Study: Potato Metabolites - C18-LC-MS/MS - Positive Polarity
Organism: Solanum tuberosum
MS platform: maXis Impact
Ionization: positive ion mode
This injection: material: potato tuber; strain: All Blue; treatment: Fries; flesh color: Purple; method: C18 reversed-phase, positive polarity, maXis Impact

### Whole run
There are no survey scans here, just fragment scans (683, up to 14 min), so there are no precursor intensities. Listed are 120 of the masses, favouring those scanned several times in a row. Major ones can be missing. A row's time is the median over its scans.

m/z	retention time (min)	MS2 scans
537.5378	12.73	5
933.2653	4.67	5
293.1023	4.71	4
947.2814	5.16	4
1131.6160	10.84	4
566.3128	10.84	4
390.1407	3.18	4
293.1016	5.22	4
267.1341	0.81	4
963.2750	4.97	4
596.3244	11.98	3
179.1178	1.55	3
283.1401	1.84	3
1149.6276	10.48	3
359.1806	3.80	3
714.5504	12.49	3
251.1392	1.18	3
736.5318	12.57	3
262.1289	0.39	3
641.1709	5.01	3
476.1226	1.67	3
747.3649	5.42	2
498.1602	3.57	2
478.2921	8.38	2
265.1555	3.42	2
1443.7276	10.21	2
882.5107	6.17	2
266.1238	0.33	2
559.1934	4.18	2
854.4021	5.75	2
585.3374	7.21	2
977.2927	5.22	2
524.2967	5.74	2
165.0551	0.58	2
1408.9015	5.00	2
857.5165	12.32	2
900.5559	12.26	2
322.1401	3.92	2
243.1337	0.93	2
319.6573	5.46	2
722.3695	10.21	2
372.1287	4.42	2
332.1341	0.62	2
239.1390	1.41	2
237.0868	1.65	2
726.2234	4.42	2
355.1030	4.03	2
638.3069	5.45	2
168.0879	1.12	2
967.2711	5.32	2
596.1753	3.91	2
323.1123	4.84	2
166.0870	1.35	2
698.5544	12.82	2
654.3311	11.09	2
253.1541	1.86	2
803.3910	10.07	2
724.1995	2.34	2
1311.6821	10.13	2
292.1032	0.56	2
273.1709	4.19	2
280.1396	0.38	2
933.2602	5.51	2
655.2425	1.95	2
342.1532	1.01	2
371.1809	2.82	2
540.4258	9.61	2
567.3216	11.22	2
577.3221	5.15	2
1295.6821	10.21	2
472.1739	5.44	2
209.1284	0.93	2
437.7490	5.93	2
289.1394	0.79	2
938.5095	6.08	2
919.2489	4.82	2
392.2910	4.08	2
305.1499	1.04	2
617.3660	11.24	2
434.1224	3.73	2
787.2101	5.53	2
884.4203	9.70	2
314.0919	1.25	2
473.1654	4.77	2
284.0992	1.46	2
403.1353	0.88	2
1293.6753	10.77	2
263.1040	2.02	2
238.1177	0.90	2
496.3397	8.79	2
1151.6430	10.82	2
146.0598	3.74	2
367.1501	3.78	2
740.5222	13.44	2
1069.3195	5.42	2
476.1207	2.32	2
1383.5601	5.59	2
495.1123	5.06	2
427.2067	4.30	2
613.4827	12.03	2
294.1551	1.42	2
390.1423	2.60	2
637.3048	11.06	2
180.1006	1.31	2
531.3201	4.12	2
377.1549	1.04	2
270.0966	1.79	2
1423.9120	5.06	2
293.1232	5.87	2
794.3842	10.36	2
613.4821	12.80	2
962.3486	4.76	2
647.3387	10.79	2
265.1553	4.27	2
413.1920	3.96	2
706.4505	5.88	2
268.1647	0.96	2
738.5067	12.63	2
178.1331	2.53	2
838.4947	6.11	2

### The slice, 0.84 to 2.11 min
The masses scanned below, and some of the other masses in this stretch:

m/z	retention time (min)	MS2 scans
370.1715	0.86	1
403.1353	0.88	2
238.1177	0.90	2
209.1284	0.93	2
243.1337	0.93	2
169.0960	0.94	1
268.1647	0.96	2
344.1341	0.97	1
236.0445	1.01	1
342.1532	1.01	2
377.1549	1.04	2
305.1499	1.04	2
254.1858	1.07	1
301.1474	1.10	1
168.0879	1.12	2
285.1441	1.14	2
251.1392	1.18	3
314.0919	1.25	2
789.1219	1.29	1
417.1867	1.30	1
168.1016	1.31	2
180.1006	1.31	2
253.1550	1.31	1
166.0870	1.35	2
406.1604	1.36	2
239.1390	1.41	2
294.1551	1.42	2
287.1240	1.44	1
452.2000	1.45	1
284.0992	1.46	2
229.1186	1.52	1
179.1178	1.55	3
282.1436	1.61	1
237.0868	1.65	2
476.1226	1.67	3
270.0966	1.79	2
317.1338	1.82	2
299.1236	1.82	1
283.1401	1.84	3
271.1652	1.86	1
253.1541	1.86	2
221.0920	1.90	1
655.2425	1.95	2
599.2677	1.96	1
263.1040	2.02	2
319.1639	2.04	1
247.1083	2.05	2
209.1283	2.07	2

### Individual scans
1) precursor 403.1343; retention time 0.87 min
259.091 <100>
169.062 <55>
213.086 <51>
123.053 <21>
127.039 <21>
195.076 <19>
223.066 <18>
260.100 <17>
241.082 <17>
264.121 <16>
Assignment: Losses from the precursor: C6H10O5 to 241.082.

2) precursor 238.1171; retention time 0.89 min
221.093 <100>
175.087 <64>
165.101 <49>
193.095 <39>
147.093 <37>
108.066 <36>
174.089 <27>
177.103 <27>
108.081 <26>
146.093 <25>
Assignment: Losses from the precursor: CH3NO to 193.095. Formula candidates: C11H16N3O3+ 0.66. The first would be C11H15N3O3 as [M+H]+. Assuming C11H16N3O3+: assigned ions: 221.093 C11H13N2O3+, 177.103 C10H13N2O+, 175.087 C10H11N2O+, 174.089 C6H12N3O3+, 165.101 C9H13N2O+, 147.093 C9H11N2+, 146.093 C5H12N3O2+, 108.081 C7H10N+, 108.066 C3H10NO3+.

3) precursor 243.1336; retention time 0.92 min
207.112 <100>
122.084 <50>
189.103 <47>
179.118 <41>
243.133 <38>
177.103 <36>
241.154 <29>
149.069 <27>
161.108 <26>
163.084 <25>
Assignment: Best ion formula, uncertain: C11H19N2O4+.
Annotated peaks: 161.108 C10H13N2+; 177.103 C10H13N2O+; 179.118 C10H15N2O+; 189.103 C11H13N2O+; 207.112 C11H15N2O2+; 243.133 C11H19N2O4+ (precursor)

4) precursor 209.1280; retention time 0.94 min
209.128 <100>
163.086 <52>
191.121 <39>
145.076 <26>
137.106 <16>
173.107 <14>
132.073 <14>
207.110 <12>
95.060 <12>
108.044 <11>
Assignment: Best ion formula, uncertain: C11H17N2O2+.

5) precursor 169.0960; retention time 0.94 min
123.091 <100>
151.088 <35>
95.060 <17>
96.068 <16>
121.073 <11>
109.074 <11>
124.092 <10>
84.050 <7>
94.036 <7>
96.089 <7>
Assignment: Ion C8H13N2O2+, likely [M+H]+ of C8H12N2O2; structure open. This scan alone may not settle the call.
Annotated peaks: 95.060 C5H7N2+; 123.091 C7H11N2+

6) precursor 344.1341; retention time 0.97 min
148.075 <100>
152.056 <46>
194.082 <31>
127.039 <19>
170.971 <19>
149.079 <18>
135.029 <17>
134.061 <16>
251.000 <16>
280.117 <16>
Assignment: Best ion formula, uncertain: C15H22NO8+.
Annotated peaks: 127.039 C6H7O3+; 134.061 C8H8NO+; 135.029 C4H7O5+; 148.075 C9H10NO+; 152.056 C4H10NO5+; 194.082 C10H12NO3+; 280.117 C14H18NO5+

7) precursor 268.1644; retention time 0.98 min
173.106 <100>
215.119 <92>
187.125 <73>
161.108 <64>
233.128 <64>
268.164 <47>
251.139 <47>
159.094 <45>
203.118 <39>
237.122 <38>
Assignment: Best ion formula, uncertain: C13H22N3O3+. This scan alone may not settle the call.
Annotated peaks: 161.108 C10H13N2+; 173.106 C11H13N2+; 203.118 C12H15N2O+; 215.119 C13H15N2O+; 233.128 C13H17N2O2+; 237.122 C12H17N2O3+; 251.139 C13H19N2O3+; 268.164 C13H22N3O3+ (precursor)

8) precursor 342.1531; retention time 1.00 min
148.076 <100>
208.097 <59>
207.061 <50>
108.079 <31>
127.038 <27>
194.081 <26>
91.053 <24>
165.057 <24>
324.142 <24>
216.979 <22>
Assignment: Losses from the precursor: H2O to 324.142.

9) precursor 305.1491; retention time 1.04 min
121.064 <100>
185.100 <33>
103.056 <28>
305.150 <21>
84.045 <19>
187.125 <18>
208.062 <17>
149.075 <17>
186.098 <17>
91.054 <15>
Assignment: Best ion formula, uncertain: C16H21N2O4+. This scan alone may not settle the call.

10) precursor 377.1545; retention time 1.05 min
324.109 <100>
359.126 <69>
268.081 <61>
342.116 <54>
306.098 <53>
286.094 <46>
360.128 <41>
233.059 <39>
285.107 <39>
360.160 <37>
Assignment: Ion C15H25N2O9+, likely [M+H]+ of C15H24N2O9; structure open. This scan alone may not settle the call.
Annotated peaks: 268.081 C12H14NO6+; 285.107 C12H17N2O6+; 286.094 C12H16NO7+; 306.098 C15H16NO6+; 324.109 C15H18NO7+; 342.116 C15H20NO8+; 360.128 C15H22NO9+

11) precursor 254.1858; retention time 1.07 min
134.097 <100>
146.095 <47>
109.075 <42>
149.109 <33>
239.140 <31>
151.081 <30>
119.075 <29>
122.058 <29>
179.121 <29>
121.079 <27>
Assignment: Low-mass fragments fit 134.097 C9H12N+.

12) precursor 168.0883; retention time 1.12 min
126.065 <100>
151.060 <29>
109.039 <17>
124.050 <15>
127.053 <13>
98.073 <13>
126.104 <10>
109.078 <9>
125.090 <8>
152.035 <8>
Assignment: Ion C6H10N5O+, likely [M+H]+ of C6H9N5O; structure open.
Candidates for C6H9N5O [M+H]+, with the chance of each: 2-amino-5,6,7,8-tetrahydro-3H-pteridin-4-one, Nc1nc2c(c(=O)[nH]1)NCCN2: 0.31; 2-Amino-2,3,6,7-tetrahydro-1H-pteridin-4-one, NC1NC(=O)C2=NCCN=C2N1: 0.12; 2-amino-7-methyl-8,9-dihydro-1H-purin-6-one, CN1CNc2nc(N)[nH]c(=O)c21: 0.08; something else: 0.49
Annotated peaks: 109.039 C5H5N2O+; 124.050 C5H6N3O+; 126.065 C5H8N3O+; 151.060 C6H7N4O+

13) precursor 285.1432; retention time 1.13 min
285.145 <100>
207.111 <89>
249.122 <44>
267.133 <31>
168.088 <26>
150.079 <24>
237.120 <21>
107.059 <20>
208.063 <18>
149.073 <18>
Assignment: Ion C13H21N2O5+, likely [M+H]+ of C13H20N2O5; structure open. This scan alone may not settle the call.
Annotated peaks: 107.059 C6H7N2+; 207.111 C11H15N2O2+; 249.122 C13H17N2O3+; 267.133 C13H19N2O4+; 285.145 C13H21N2O5+ (precursor)

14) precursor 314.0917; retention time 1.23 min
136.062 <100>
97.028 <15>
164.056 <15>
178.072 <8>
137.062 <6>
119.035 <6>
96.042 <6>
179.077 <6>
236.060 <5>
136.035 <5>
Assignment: Tentatively 5'-Deoxy-5'-(methylsulfinyl)adenosine, C[S+]([O-])CC1OC(n2cnc3c(N)ncnc32)C(O)C1O (C11H15N5O4S, [M+H]+).
Candidates for C11H15N5O4S [M+H]+, with the chance of each: 5'-Deoxy-5'-(methylsulfinyl)adenosine, C[S+]([O-])CC1OC(n2cnc3c(N)ncnc32)C(O)C1O: 0.52; something else: 0.48
Annotated peaks: 97.028 C5H5O2+; 119.035 C5H3N4+; 136.062 C5H6N5+; 164.056 C6H6N5O+; 178.072 C7H8N5O+; 179.077 C4H11N4O4+; 236.060 C9H10N5OS+

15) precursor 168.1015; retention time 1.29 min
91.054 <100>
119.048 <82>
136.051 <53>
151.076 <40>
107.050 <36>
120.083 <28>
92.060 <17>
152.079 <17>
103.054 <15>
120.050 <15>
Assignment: Ion C9H14NO2+, likely [M+H]+ of C9H13NO2; structure open.
Annotated peaks: 91.054 C7H7+; 103.054 C8H7+; 107.050 C7H7O+; 151.076 C9H11O2+

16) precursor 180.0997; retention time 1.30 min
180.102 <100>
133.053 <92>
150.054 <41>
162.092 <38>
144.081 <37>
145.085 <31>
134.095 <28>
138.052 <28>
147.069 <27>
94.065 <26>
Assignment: Losses from the precursor: C3H6 to 138.052, CH2O2 to 134.095. Low-mass fragments fit 94.065 C6H8N+.

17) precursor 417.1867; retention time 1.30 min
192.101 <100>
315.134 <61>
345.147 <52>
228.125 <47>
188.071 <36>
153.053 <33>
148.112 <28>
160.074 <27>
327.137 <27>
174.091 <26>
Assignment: Low-mass fragments fit 148.112 C10H14N+.

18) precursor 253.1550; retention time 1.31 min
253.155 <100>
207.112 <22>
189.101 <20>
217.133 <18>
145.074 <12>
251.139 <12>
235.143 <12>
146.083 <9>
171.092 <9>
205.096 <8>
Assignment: Ion C13H21N2O3+, likely [M+H]+ of C13H20N2O3; structure open.
Annotated peaks: 171.092 C11H11N2+; 189.101 C11H13N2O+; 205.096 C11H13N2O2+; 207.112 C11H15N2O2+; 217.133 C13H17N2O+; 235.143 C13H19N2O2+; 253.155 C13H21N2O3+ (precursor)

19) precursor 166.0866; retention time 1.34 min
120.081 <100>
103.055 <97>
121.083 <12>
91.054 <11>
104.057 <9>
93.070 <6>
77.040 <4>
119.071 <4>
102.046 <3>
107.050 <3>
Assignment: C9H11NO2, seen as [M+H]+. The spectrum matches Phenylalanine, NC(Cc1ccccc1)C(=O)O (MSI level 2). (Organic acids and derivatives > Carboxylic acids and derivatives).
Annotated peaks: 91.054 C7H7+ benzyl/tropylium; 93.070 C7H9+ (*Cc1ccccc1); 103.055 C8H7+; 120.081 C8H10N+ phenylalanine immonium

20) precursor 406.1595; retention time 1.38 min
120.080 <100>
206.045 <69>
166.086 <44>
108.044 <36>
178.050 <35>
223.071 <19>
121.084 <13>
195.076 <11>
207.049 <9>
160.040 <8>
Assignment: Ion C19H24N3O7+, likely [M+H]+ of C19H23N3O7; structure open.
Annotated peaks: 108.044 C6H6NO+; 120.080 C8H10N+; 160.040 C9H6NO2+; 166.086 C9H12NO2+; 178.050 C9H8NO3+; 195.076 C9H11N2O3+; 206.045 C10H8NO4+; 223.071 C10H11N2O4+

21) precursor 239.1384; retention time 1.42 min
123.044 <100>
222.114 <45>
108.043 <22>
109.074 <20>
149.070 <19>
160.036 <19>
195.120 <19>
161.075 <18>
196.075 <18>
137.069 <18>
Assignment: Best ion formula, uncertain: C12H19N2O3+.
Candidates for C12H18N2O3 [M+H]+, with the chance of each: NCCCCNC(=O)COc1ccc(O)cc1 (in silico): 0.11; something else: 0.89
Annotated peaks: 123.044 C7H7O2+; 149.070 C8H9N2O+; 222.114 C12H16NO3+

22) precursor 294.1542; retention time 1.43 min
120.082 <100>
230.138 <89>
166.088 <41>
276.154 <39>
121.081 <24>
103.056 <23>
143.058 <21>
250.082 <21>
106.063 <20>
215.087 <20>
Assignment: Best ion formula, uncertain: C12H24NO7+. This spectrum alone may not be enough to confirm it.

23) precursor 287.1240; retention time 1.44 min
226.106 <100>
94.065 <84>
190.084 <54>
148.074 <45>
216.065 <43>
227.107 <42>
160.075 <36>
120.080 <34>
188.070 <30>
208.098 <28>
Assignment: Best ion formula, uncertain: C12H19N2O6+.
Annotated peaks: 94.065 C6H8N+; 120.080 C8H10N+; 148.074 C9H10NO+; 160.075 C10H10NO+; 188.070 C11H10NO2+; 208.098 C11H14NO3+; 216.065 C12H10NO3+; 226.106 C11H16NO4+

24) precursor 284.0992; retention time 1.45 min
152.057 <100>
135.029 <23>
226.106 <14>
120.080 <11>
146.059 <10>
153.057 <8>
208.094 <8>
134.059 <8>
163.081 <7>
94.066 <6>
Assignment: Ion C10H14N5O5+, likely [M+H]+ of C10H13N5O5; structure open.
Candidates for C10H13N5O5 [M+H]+, with the chance of each: Guanosine, Nc1nc2c(ncn2C2OC(CO)C(O)C2O)c(=O)[nH]1: 0.17; Crotonoside, Nc1nc(O)nc2c1ncn2C1OC(CO)C(O)C1O: 0.08; Nc1nc2c(ncn2C2(O)COC(CO)C2O)c(=O)[nH]1: 0.04; something else: 0.71
Annotated peaks: 94.066 C6H8N+; 120.080 C8H10N+; 152.057 C5H6N5O+

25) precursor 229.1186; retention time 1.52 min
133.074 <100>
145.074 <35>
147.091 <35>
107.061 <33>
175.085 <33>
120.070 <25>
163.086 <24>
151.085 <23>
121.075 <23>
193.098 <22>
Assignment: Ion C10H17N2O4+, likely [M+H]+ of C10H16N2O4; structure open. Likely class: Diazines. This scan alone may not settle the call.
Annotated peaks: 107.061 C6H7N2+; 121.075 C7H9N2+; 147.091 C9H11N2+; 163.086 C9H11N2O+; 175.085 C10H11N2O+; 193.098 C10H13N2O2+

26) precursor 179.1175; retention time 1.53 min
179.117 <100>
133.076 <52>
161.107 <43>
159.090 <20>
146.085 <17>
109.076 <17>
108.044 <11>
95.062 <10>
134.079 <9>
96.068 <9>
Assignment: The ion is C10H15N2O+.
Annotated peaks: 95.062 C5H7N2+; 108.044 C6H6NO+; 109.076 C6H9N2+; 133.076 C8H9N2+; 161.107 C10H13N2+; 179.117 C10H15N2O+ (precursor)

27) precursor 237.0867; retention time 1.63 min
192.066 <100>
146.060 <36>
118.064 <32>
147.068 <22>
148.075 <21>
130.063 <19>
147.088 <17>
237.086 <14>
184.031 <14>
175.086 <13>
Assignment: Ion C11H13N2O4+, likely [M+H]+ of C11H12N2O4; structure open.
Annotated peaks: 118.064 C8H8N+; 146.060 C9H8NO+; 148.075 C9H10NO+; 175.086 C10H11N2O+; 192.066 C10H10NO3+; 237.086 C11H13N2O4+ (precursor)

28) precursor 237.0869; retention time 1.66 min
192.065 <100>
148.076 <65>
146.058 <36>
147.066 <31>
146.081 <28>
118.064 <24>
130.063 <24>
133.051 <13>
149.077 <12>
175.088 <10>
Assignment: Ion C11H13N2O4+, likely [M+H]+ of C11H12N2O4; structure open.
Annotated peaks: 118.064 C8H8N+; 148.076 C9H10NO+; 192.065 C10H10NO3+

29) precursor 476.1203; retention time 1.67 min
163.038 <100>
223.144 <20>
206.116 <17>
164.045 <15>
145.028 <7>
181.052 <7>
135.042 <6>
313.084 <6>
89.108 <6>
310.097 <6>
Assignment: Best ion formula, uncertain: C19H26NO11S+. This scan alone may not settle the call.
Annotated peaks: 145.028 C9H5O2+; 163.038 C9H7O3+; 181.052 C6H13O4S+; 206.116 C12H16NO2+; 310.097 C11H20NO7S+

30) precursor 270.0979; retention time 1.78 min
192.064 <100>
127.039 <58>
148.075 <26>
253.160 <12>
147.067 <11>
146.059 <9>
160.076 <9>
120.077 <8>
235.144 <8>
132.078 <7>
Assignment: Best ion formula, uncertain: C12H16NO6+.
Annotated peaks: 127.039 C6H7O3+; 146.059 C9H8NO+; 148.075 C9H10NO+; 160.076 C10H10NO+; 192.064 C10H10NO3+

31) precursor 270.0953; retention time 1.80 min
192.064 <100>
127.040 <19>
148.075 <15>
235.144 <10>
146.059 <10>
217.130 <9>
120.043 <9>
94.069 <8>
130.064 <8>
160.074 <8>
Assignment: Best ion formula, uncertain: C12H16NO6+. This scan alone may not settle the call.
Annotated peaks: 120.043 C7H6NO+; 127.040 C6H7O3+; 130.064 C9H8N+; 146.059 C9H8NO+; 148.075 C9H10NO+; 160.074 C10H10NO+; 192.064 C10H10NO3+

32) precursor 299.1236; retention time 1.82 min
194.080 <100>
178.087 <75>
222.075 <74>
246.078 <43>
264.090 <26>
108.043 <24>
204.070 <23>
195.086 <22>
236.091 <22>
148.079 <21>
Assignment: Best ion formula, uncertain: C13H19N2O6+.
Annotated peaks: 108.043 C6H6NO+; 178.087 C10H12NO2+; 194.080 C10H12NO3+; 222.075 C11H12NO4+; 236.091 C12H14NO4+

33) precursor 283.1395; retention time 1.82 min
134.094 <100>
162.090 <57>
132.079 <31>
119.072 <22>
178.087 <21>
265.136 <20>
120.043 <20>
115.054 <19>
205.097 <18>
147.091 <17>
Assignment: Ion C12H19N4O4+, likely [M+H]+ of C12H18N4O4; structure open. Likely class: Carboxylic acids and derivatives. This scan alone may not settle the call.
Annotated peaks: 115.054 C9H7+; 147.091 C9H11N2+; 162.090 C10H12NO+; 178.087 C10H12NO2+; 205.097 C11H13N2O2+

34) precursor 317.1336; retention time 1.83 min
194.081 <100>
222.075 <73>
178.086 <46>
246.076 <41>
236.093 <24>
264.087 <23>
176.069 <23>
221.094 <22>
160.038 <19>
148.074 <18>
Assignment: Best ion formula, uncertain: C13H21N2O7+.
Annotated peaks: 148.074 C9H10NO+; 160.038 C9H6NO2+; 176.069 C10H10NO2+; 178.086 C10H12NO2+; 194.081 C10H12NO3+; 222.075 C11H12NO4+; 236.093 C12H14NO4+; 246.076 C13H12NO4+; 264.087 C13H14NO5+

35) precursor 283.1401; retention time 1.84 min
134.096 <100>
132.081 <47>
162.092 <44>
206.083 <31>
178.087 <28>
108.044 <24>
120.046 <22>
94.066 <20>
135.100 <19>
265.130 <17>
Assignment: Ion C12H19N4O4+, likely [M+H]+ of C12H18N4O4; structure open. Likely class: Carboxylic acids and derivatives.
Annotated peaks: 94.066 C6H8N+; 108.044 C6H6NO+; 132.081 C9H10N+; 134.096 C9H12N+; 162.092 C10H12NO+; 178.087 C10H12NO2+; 206.083 C11H12NO3+; 265.130 C12H17N4O3+

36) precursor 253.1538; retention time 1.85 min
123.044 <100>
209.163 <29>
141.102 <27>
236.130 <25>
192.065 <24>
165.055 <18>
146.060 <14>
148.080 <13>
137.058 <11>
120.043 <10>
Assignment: Ion C13H21N2O3+, likely [M+H]+ of C13H20N2O3; structure open. This scan alone may not settle the call.
Candidates for C13H20N2O3 [M+H]+, with the chance of each: N-(4-aminobutyl)-3-(3,4-dihydroxyphenyl)propanimidic acid, NCCCCNC(=O)CCc1ccc(O)c(O)c1: 0.12; something else: 0.88
Annotated peaks: 123.044 C7H7O2+; 141.102 C7H13N2O+; 165.055 C9H9O3+; 209.163 C12H21N2O+

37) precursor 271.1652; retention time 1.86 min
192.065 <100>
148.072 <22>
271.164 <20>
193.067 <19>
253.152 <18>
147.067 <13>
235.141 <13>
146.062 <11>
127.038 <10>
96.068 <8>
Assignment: Best ion formula, uncertain: C13H23N2O4+. Another ion of the same compound would help confirm this. Much of the strong signal is not assigned to this ion.

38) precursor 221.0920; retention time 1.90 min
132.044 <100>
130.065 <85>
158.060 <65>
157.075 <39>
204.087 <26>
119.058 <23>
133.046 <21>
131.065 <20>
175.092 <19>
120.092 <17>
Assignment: Ion C11H13N2O3+, likely [M+H]+ of C11H12N2O3; structure open.
Candidates for C11H12N2O3 [M+H]+, with the chance of each: Oxindolylalanine, NC(CC1C(=O)Nc2ccccc21)C(=O)O: 0.14; 2-hydroxy-tryptophan, NC(Cc1c(O)[nH]c2ccccc12)C(=O)O: 0.14; something else: 0.72
Annotated peaks: 130.065 C9H8N+; 132.044 C8H6NO+; 157.075 C10H9N2+; 158.060 C10H8NO+

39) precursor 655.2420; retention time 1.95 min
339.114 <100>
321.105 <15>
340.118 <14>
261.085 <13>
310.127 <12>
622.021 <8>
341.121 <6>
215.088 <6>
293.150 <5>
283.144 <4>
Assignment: Best ion formula, uncertain: C26H40N4NaO14+. Another ion of the same compound would help confirm this.

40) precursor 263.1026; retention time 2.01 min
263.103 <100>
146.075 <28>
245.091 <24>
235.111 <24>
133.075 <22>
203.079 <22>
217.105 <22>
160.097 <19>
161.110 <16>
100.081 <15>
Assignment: Best ion formula, uncertain: C13H15N2O4+. This scan alone may not settle the call.

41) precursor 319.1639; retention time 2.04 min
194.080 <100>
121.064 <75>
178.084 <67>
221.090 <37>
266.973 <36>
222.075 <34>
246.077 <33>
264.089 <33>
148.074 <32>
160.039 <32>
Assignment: Best ion formula, uncertain: C17H23N2O4+. This spectrum alone may not be enough to confirm it.
Annotated peaks: 121.064 C8H9O+; 160.039 C9H6NO2+; 194.080 C10H12NO3+; 221.090 C11H13N2O3+; 222.075 C11H12NO4+; 246.077 C13H12NO4+

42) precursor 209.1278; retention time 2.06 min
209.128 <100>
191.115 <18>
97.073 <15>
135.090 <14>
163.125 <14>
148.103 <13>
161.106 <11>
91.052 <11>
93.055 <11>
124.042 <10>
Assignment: Best ion formula, uncertain: C11H17N2O2+.

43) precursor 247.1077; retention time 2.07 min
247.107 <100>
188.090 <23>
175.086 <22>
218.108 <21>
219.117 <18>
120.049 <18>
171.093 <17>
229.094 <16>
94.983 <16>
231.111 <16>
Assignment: Ion C13H15N2O3+, likely [M+H]+ of C13H14N2O3; structure open.

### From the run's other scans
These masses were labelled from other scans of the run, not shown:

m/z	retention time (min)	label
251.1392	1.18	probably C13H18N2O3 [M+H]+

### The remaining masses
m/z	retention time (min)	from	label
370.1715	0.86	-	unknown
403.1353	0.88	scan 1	unknown
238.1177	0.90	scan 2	unknown
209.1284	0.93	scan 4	tentatively C11H17N2O2+
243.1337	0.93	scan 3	tentatively C11H19N2O4+
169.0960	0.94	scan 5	probably C8H12N2O2 [M+H]+
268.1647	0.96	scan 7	tentatively C13H22N3O3+
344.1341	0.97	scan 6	tentatively C15H22NO8+
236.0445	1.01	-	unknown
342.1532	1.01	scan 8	unknown
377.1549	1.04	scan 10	probably C15H24N2O9 [M+H]+
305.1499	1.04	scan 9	tentatively C16H21N2O4+
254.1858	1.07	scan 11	unknown
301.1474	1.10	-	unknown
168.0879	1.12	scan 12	probably C6H9N5O [M+H]+
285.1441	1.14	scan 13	probably C13H20N2O5 [M+H]+
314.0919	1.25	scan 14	tentatively 5'-Deoxy-5'-(methylsulfinyl)adenosine, C11H15N5O4S [M+H]+
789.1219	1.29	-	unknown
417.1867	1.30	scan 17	unknown
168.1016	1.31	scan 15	probably C9H13NO2 [M+H]+
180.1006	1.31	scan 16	unknown
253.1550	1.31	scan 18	probably C13H20N2O3 [M+H]+
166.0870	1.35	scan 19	putatively Phenylalanine, C9H11NO2 [M+H]+
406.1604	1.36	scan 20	probably C19H23N3O7 [M+H]+
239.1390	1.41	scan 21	tentatively C12H19N2O3+
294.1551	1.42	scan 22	tentatively C12H24NO7+
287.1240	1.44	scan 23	tentatively C12H19N2O6+
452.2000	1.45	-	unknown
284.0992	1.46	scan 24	probably C10H13N5O5 [M+H]+
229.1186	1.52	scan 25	probably C10H16N2O4 [M+H]+
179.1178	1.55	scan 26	C10H15N2O+
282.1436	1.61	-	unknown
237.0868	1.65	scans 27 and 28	probably C11H12N2O4 [M+H]+
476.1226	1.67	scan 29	tentatively C19H26NO11S+
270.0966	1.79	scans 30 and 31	tentatively C12H16NO6+
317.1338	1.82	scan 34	tentatively C13H21N2O7+
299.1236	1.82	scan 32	tentatively C13H19N2O6+
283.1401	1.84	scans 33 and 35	probably C12H18N4O4 [M+H]+
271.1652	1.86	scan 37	tentatively C13H23N2O4+ (the spectrum may be mixed)
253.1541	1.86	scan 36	probably C13H20N2O3 [M+H]+
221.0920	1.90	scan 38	probably C11H12N2O3 [M+H]+
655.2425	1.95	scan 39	tentatively C26H40N4NaO14+
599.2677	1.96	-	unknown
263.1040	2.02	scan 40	tentatively C13H15N2O4+
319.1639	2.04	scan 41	tentatively C17H23N2O4+
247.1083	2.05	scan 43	probably C13H14N2O3 [M+H]+
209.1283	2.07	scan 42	tentatively C11H17N2O2+